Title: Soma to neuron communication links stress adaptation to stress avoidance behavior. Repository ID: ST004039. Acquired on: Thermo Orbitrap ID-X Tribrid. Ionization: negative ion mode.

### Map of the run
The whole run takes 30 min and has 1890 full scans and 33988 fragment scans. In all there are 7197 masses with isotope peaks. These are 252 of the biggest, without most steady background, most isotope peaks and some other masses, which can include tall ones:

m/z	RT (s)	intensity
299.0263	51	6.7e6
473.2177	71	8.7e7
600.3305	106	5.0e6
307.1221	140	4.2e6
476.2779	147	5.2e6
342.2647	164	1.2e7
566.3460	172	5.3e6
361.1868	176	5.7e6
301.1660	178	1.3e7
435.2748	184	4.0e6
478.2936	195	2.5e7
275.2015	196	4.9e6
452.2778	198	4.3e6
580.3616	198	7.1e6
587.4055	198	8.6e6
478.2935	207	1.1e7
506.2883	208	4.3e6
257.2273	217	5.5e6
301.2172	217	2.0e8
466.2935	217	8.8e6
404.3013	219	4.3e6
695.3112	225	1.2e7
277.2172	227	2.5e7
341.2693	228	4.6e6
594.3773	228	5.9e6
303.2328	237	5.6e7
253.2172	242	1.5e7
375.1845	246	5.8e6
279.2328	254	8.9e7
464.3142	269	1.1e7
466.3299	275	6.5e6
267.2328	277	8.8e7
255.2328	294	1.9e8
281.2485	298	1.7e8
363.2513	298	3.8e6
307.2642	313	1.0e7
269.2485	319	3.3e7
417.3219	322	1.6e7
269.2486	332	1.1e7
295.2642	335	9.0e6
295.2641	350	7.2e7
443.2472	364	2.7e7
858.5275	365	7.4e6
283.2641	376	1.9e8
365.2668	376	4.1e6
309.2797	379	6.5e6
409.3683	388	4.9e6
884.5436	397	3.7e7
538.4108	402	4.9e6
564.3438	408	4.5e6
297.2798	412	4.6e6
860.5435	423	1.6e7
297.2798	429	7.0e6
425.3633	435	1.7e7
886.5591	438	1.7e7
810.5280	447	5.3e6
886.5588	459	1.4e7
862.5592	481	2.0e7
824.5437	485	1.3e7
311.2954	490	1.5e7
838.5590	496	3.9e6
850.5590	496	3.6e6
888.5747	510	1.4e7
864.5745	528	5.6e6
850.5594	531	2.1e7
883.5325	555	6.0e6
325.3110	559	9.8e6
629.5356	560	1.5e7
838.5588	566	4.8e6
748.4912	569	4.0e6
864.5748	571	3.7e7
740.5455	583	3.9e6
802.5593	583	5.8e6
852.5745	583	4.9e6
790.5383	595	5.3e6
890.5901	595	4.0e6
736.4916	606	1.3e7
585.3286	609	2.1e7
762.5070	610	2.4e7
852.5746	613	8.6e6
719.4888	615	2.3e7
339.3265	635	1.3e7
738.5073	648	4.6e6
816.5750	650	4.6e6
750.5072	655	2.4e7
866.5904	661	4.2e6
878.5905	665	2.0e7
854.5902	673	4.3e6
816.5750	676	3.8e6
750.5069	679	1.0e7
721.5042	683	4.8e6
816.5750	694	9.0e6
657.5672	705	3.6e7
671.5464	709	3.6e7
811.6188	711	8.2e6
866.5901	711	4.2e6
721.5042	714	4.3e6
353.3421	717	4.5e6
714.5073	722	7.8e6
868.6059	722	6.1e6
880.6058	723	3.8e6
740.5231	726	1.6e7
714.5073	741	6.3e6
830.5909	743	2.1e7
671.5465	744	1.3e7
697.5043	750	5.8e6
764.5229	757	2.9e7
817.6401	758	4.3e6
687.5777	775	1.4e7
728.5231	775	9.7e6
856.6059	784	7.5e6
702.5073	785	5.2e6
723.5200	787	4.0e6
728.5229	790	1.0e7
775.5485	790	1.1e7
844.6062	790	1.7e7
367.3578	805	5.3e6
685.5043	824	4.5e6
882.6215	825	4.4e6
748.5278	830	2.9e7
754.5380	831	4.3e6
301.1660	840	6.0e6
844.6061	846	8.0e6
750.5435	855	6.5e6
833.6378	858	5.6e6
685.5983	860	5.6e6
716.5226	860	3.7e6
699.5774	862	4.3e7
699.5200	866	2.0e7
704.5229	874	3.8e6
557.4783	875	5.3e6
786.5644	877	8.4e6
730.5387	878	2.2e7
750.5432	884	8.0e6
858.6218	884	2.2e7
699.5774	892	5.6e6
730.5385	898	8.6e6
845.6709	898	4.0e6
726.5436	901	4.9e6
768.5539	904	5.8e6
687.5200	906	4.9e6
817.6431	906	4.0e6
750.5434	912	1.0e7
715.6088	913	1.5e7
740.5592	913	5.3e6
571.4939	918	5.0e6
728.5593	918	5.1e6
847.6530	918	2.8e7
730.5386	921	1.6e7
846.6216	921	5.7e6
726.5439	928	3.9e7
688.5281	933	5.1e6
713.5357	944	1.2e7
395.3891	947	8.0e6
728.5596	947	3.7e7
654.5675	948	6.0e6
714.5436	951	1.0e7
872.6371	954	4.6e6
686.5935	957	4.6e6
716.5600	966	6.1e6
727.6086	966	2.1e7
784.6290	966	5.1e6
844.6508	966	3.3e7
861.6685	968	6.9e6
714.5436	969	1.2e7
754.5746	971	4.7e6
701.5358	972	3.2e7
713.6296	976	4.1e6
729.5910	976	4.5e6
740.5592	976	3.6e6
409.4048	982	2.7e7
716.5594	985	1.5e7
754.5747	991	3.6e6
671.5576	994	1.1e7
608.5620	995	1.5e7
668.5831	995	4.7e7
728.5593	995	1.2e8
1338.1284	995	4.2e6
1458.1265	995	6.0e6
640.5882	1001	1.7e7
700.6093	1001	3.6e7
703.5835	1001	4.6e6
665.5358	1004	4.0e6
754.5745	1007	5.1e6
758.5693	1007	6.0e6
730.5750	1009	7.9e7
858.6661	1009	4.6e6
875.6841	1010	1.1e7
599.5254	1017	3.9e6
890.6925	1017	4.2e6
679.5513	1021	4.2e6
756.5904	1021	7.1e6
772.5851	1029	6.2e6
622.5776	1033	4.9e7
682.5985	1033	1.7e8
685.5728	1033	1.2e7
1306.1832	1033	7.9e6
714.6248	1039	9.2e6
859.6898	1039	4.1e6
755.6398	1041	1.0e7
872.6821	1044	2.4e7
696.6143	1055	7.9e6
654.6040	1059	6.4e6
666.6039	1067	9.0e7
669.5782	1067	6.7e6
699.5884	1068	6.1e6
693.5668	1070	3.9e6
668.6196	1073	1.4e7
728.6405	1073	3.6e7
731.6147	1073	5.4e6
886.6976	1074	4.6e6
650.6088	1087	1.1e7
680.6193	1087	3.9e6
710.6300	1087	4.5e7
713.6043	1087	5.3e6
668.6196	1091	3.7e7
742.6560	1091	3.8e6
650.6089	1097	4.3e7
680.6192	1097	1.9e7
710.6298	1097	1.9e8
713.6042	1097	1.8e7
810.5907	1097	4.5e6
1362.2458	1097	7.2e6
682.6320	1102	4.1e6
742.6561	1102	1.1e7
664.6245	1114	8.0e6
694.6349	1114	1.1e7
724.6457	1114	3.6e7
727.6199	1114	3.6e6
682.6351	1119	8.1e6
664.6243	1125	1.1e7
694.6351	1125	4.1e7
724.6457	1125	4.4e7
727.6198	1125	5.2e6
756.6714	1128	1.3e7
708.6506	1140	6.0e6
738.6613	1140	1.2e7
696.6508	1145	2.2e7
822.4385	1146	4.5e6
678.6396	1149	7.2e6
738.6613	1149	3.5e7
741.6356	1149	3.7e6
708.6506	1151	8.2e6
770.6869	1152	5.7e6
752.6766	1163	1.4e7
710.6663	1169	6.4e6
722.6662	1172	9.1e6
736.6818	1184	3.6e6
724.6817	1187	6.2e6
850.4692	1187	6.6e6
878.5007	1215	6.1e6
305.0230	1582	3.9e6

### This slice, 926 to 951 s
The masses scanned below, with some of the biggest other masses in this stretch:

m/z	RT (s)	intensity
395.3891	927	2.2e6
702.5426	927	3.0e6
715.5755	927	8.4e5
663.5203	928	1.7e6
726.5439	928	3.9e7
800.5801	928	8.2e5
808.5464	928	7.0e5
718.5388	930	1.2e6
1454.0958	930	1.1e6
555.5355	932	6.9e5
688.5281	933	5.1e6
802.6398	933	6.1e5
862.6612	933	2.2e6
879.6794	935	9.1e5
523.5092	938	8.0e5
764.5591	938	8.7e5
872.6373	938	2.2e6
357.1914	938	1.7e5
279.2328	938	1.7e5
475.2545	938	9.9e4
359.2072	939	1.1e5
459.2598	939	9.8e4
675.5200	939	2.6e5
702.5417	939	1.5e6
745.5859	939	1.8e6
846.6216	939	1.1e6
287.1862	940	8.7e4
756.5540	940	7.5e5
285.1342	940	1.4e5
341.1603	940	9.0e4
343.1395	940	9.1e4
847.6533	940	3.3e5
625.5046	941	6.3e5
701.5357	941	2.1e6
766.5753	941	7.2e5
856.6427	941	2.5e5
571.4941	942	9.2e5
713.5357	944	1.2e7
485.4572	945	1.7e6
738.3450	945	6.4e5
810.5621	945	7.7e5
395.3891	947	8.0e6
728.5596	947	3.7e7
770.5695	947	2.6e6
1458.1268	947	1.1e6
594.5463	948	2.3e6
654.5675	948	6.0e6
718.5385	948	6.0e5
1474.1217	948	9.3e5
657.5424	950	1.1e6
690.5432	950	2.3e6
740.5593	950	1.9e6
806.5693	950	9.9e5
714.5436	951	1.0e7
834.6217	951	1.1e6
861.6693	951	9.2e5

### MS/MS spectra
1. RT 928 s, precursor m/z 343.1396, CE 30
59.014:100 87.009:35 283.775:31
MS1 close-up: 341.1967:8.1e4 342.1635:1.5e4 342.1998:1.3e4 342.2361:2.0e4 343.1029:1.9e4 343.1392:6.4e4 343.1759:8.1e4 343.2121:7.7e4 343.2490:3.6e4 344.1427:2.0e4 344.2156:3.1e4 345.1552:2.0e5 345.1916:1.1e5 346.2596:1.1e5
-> Best ion formula, uncertain: C16H23O8-. Confidence 0.88. The spectrum may be mixed.
Annotated peaks:
m/z 59.014 C2H3O2-
m/z 87.009 C3H3O3-

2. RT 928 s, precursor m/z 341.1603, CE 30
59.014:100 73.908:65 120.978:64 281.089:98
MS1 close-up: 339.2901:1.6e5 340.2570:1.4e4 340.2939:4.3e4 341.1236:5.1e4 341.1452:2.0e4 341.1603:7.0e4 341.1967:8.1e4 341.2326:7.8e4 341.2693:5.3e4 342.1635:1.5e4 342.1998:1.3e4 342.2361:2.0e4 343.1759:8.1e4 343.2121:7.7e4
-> Best ion formula, uncertain: C17H25O7-. Confidence 0.61. The spectrum may be mixed.
Annotated peaks:
m/z 59.014 C2H3O2-

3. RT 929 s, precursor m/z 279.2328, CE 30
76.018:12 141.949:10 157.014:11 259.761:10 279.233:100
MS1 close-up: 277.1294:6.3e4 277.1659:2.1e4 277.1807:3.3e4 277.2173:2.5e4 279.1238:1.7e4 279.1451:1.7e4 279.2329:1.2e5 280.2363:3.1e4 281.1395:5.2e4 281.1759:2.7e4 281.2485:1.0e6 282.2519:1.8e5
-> Best ion formula, uncertain: C18H31O2-. A better scan would help confirm this.

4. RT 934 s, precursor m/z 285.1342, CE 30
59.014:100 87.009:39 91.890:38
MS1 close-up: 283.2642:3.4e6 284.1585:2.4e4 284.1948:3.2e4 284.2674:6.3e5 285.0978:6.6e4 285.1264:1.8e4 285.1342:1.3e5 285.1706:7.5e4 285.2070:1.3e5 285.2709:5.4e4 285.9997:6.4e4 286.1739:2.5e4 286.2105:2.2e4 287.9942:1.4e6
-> Ion formula C14H21O6-; adduct and structure open. Confidence 0.92.
Annotated peaks:
m/z 59.014 C2H3O2-
m/z 87.009 C3H3O3-

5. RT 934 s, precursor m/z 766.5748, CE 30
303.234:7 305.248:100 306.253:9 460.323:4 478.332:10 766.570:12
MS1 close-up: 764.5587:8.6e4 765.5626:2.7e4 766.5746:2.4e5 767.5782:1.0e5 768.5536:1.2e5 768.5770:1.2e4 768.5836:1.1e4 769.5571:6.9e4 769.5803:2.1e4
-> Likely formula C44H82NO7P ([M-H]-, ion C44H81NO7P-). Confidence 0.97. Class: Glycerophospholipids.
Annotated peaks:
m/z 303.234 C20H31O2-
m/z 305.248 C20H33O2-
m/z 766.570 precursor

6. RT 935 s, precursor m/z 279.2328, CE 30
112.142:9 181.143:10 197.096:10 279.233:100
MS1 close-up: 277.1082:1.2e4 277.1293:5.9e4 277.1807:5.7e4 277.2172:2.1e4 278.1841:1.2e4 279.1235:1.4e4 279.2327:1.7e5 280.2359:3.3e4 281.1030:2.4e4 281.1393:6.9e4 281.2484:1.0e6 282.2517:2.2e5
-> Best ion formula, uncertain: C18H31O2-. A better scan would help confirm this.

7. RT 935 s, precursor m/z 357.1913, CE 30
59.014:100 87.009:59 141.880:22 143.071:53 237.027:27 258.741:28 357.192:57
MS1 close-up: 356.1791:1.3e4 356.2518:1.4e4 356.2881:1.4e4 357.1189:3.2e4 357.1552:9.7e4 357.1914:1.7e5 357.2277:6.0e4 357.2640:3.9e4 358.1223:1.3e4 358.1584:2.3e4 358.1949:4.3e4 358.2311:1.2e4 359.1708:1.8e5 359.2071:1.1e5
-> Ion formula C18H29O7-; adduct and structure open. Confidence 0.99.
Annotated peaks:
m/z 59.014 C2H3O2-
m/z 87.009 C3H3O3-
m/z 143.071 C7H11O3-
m/z 357.192 precursor

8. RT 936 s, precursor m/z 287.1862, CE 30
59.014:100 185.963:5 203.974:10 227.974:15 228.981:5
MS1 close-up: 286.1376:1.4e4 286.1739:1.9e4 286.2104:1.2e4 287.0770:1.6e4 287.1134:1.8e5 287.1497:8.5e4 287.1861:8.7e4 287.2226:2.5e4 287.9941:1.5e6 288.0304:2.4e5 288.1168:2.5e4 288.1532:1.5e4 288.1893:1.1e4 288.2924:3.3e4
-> Best ion formula, uncertain: C15H27O5-. This ion alone may not settle the call. Confidence 0.75. The spectrum may be mixed.
Annotated peaks:
m/z 59.014 C2H3O2-

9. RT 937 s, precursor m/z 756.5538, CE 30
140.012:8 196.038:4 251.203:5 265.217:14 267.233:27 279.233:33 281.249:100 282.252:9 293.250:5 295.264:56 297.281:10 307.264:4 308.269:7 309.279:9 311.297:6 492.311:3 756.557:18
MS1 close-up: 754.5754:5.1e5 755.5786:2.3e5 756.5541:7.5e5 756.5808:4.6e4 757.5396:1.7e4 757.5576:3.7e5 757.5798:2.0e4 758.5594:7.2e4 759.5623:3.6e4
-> phosphatidylethanolamine; PE 18:1_19:1; C42H80NO8P; [M-H]-. Chain lengths come from the fragments; sn-positions and double-bond positions are open.
Annotated peaks:
m/z 140.012 C2H7NO4P-
m/z 196.038 C5H11NO5P-
m/z 251.203 C16H27O2-
m/z 265.217 C17H29O2-
m/z 267.233 C17H31O2-
m/z 279.233 C18H31O2-
m/z 281.249 C18H33O2-
m/z 295.264 C19H35O2-
m/z 297.281 C19H37O2-
m/z 307.264 C20H35O2-
m/z 309.279 C20H37O2-
m/z 756.557 precursor

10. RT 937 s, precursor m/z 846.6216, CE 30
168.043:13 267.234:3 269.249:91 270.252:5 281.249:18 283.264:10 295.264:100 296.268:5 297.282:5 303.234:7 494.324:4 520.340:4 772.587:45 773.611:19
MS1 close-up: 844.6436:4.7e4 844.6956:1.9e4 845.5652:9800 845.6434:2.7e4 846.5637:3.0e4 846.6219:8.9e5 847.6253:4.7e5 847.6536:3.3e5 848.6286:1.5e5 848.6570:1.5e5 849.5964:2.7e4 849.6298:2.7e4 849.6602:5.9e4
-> Fragments are those of a phosphatidylcholine. Mass fits PC 17:0_19:1, C44H86NO8P, as [M+CH3COO]-.
Annotated peaks:
m/z 168.043 C4H11NO4P-
m/z 269.249 C17H33O2-
m/z 281.249 C18H33O2-
m/z 283.264 C18H35O2-
m/z 295.264 C19H35O2-
m/z 494.324 C24H49NO7P-
m/z 520.340 C26H51NO7P-
m/z 772.587 C43H83NO8P-

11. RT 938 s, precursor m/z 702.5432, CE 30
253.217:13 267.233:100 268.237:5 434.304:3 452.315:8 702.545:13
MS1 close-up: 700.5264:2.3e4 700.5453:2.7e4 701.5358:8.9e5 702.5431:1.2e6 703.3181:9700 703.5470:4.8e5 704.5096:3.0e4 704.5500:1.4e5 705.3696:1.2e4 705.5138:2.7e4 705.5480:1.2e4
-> Likely formula C39H78NO7P ([M-H]-, ion C39H77NO7P-). Confidence 0.99. Class: Glycerophospholipids.
Annotated peaks:
m/z 253.217 C16H29O2-
m/z 267.233 C17H31O2-
m/z 452.315 C22H47NO6P-
m/z 702.545 precursor

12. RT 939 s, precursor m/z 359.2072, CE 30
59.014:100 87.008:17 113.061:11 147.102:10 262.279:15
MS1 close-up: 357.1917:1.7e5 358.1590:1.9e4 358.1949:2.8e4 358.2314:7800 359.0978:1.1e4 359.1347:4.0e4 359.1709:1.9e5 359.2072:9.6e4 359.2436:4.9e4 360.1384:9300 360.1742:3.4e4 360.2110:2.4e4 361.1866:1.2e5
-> Best ion formula, uncertain: C18H31O7-. Confidence 0.88. The spectrum may be mixed.
Annotated peaks:
m/z 59.014 C2H3O2-
m/z 87.008 C3H3O3-
m/z 113.061 C6H9O2-
m/z 147.102 C7H15O3-

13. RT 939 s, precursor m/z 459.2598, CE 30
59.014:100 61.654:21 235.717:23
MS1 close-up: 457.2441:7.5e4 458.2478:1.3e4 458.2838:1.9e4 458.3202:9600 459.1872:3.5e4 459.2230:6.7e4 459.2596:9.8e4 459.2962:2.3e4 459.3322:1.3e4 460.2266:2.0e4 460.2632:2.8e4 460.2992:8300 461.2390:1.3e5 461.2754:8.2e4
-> Best ion formula, uncertain: C23H39O9-. A better scan would help confirm this. Confidence 0.71. The spectrum may be mixed.
Annotated peaks:
m/z 59.014 C2H3O2-

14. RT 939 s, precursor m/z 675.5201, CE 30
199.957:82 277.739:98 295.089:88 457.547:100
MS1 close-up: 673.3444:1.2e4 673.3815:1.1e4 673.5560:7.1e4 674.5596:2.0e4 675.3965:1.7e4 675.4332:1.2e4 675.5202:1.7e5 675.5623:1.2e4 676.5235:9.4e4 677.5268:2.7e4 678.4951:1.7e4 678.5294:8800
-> Likely inorganic or metal-containing ion. Confidence 0.65.

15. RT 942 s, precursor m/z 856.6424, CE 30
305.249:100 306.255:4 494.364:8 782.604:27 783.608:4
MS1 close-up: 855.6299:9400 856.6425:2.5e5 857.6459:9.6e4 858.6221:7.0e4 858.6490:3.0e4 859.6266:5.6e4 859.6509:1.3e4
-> Likely formula C46H88NO7P ([M+CH3COO]-, ion C48H91NO9P-). Confidence 0.98. Class: Glycerophospholipids.
Annotated peaks:
m/z 305.249 C20H33O2-

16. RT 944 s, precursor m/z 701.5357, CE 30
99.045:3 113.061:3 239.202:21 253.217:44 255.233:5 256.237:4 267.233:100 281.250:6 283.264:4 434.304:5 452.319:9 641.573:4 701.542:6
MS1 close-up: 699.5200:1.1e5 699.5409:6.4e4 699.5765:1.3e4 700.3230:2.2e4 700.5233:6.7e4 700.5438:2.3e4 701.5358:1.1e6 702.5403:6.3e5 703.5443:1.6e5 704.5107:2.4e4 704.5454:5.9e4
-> Best ion formula, uncertain: C43H73O7-. A better scan would help confirm this. Confidence 0.77.
Annotated peaks:
m/z 239.202 C15H27O2-
m/z 253.217 C16H29O2-
m/z 255.233 C16H31O2-
m/z 267.233 C17H31O2-
m/z 701.542 precursor

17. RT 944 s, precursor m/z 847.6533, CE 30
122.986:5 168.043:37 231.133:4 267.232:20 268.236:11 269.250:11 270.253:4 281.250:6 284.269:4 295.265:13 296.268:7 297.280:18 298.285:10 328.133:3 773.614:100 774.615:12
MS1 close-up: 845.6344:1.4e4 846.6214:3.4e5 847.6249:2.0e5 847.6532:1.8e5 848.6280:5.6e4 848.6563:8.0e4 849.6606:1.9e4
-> Best ion formula, uncertain: C46H92N2O9P-. The spectrum may be mixed.

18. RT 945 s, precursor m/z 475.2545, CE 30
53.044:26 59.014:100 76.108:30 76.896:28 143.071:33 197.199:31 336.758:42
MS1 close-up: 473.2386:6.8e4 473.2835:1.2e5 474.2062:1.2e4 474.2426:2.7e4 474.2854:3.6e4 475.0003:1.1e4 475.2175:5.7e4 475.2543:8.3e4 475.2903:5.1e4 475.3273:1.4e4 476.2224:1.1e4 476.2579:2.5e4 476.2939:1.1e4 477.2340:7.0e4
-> Ion formula C23H39O10-; adduct and structure open. A better scan would help confirm this. Much of the strong signal is not assigned to this ion. The spectrum may be mixed.

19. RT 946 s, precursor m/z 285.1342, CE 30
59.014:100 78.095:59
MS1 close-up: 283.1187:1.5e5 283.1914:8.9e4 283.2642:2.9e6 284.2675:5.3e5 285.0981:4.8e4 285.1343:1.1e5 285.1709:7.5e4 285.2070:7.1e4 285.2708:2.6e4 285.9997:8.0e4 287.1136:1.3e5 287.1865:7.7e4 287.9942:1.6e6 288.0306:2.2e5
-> Likely formula C14H22O6 ([M-H]-, ion C14H21O6-). A better scan would help confirm this. Confidence 0.70. The spectrum may be mixed.
Annotated peaks:
m/z 59.014 C2H3O2-

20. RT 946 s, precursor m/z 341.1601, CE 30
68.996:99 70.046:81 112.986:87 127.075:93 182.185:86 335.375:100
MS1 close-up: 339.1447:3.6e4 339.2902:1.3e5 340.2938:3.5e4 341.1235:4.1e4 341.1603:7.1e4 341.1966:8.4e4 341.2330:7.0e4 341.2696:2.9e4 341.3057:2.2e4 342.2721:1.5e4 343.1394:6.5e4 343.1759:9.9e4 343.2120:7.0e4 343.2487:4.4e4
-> Best ion formula, uncertain: C17H25O7-. A better scan would help confirm this. Much of the strong signal is not assigned to this ion. The spectrum may be mixed.

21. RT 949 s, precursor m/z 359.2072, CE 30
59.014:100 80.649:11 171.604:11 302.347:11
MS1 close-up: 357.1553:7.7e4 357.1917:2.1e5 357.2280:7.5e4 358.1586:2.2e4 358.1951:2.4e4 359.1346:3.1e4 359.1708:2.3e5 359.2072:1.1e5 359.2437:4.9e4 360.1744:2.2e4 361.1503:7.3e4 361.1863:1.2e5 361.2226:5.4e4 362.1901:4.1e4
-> Ion formula C18H31O7-; adduct and structure open. A better scan would help confirm this. Confidence 0.94. The spectrum may be mixed.
Annotated peaks:
m/z 59.014 C2H3O2-

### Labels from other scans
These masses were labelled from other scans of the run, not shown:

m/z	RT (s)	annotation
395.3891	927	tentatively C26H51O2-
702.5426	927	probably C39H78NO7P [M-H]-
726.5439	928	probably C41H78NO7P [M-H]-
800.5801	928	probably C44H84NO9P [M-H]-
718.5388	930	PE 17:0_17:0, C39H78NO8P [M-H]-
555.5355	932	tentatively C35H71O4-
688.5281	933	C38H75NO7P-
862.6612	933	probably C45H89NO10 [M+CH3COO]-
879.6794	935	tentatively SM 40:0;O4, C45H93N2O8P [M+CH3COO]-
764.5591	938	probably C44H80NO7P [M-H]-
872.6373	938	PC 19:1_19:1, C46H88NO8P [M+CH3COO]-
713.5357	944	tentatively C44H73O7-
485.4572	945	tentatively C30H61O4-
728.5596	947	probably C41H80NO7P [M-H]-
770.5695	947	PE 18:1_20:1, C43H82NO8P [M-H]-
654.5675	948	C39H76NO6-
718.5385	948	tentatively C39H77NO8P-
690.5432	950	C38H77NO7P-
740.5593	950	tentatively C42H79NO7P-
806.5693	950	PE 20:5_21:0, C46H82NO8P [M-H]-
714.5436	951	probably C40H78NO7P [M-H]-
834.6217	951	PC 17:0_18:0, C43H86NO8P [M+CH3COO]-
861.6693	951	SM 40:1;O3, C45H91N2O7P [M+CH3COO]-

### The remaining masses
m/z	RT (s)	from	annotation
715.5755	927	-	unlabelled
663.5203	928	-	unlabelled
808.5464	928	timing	probably [M-H+CH3COONa]- of the molecule that gives 726.5439 (C41H78NO7P)
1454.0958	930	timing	probably [2M-H]- of the molecule that gives 726.5439 (C41H78NO7P)
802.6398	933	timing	probably [M-H]- of the molecule that gives 862.6612 (C45H89NO10)
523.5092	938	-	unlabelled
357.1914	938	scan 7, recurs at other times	C18H29O7- (perhaps background, or a peak's tail)
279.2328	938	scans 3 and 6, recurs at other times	tentatively C18H31O2- (perhaps background, or a peak's tail)
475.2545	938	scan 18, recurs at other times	probably C23H39O10- (the spectrum may be mixed) (perhaps background, or a peak's tail)
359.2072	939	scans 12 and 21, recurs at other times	tentatively C18H31O7- (the spectrum may be mixed) (perhaps background, or a peak's tail)
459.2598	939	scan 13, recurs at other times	tentatively C23H39O9- (the spectrum may be mixed) (perhaps background, or a peak's tail)
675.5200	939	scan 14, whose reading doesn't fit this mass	unlabelled
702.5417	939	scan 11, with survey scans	probably an isotope peak of 701.5357, and not the ion that its scan alone suggests
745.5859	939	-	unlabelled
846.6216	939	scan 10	PC 17:0_19:1, C44H86NO8P [M+CH3COO]-
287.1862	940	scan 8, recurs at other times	tentatively C15H27O5- (the spectrum may be mixed) (perhaps background, or a peak's tail)
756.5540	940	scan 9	PE 18:1_19:1, C42H80NO8P [M-H]-
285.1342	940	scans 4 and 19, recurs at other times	probably C14H22O6 [M-H]- (the spectrum may be mixed) (perhaps background, or a peak's tail)
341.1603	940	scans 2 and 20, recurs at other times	tentatively C17H25O7- (the spectrum may be mixed) (perhaps background, or a peak's tail)
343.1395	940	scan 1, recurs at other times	tentatively C16H23O8- (the spectrum may be mixed) (perhaps background, or a peak's tail)
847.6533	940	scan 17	tentatively C46H92N2O9P- (the spectrum may be mixed)
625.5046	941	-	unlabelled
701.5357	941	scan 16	tentatively C43H73O7-
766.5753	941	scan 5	probably C44H82NO7P [M-H]-
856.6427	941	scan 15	probably C46H88NO7P [M+CH3COO]-
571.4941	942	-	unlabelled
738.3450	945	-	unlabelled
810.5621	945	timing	probably [M-H+CH3COONa]- of the molecule that gives 728.5596 (C41H80NO7P)
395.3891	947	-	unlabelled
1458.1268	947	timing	probably [2M-H]- of the molecule that gives 728.5596 (C41H80NO7P)
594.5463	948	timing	probably [M-H]- of the molecule that gives 654.5675 (C37H73NO4)
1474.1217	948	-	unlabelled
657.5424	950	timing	probably [M+NO3]- of the molecule that gives 654.5675 (C37H73NO4)

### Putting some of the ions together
- At 928 s, 3 masses probably come from one molecule, C41H78NO7P: 726.5439 [M-H]-, 808.5464 [M-H+CH3COONa]- and 1454.0958 [2M-H]-.
- At 933 s, 2 masses probably come from one molecule, C45H89NO10: 862.6612 [M+CH3COO]- and 802.6398 [M-H]-.
- At 947 s, 3 masses probably come from one molecule, C41H80NO7P: 728.5596 [M-H]-, 810.5621 [M-H+CH3COONa]- and 1458.1268 [2M-H]-.
- At 948 s, 3 masses probably come from one molecule, C37H73NO4: 654.5675 [M+CH3COO]-, 594.5463 [M-H]- and 657.5424 [M+NO3]-.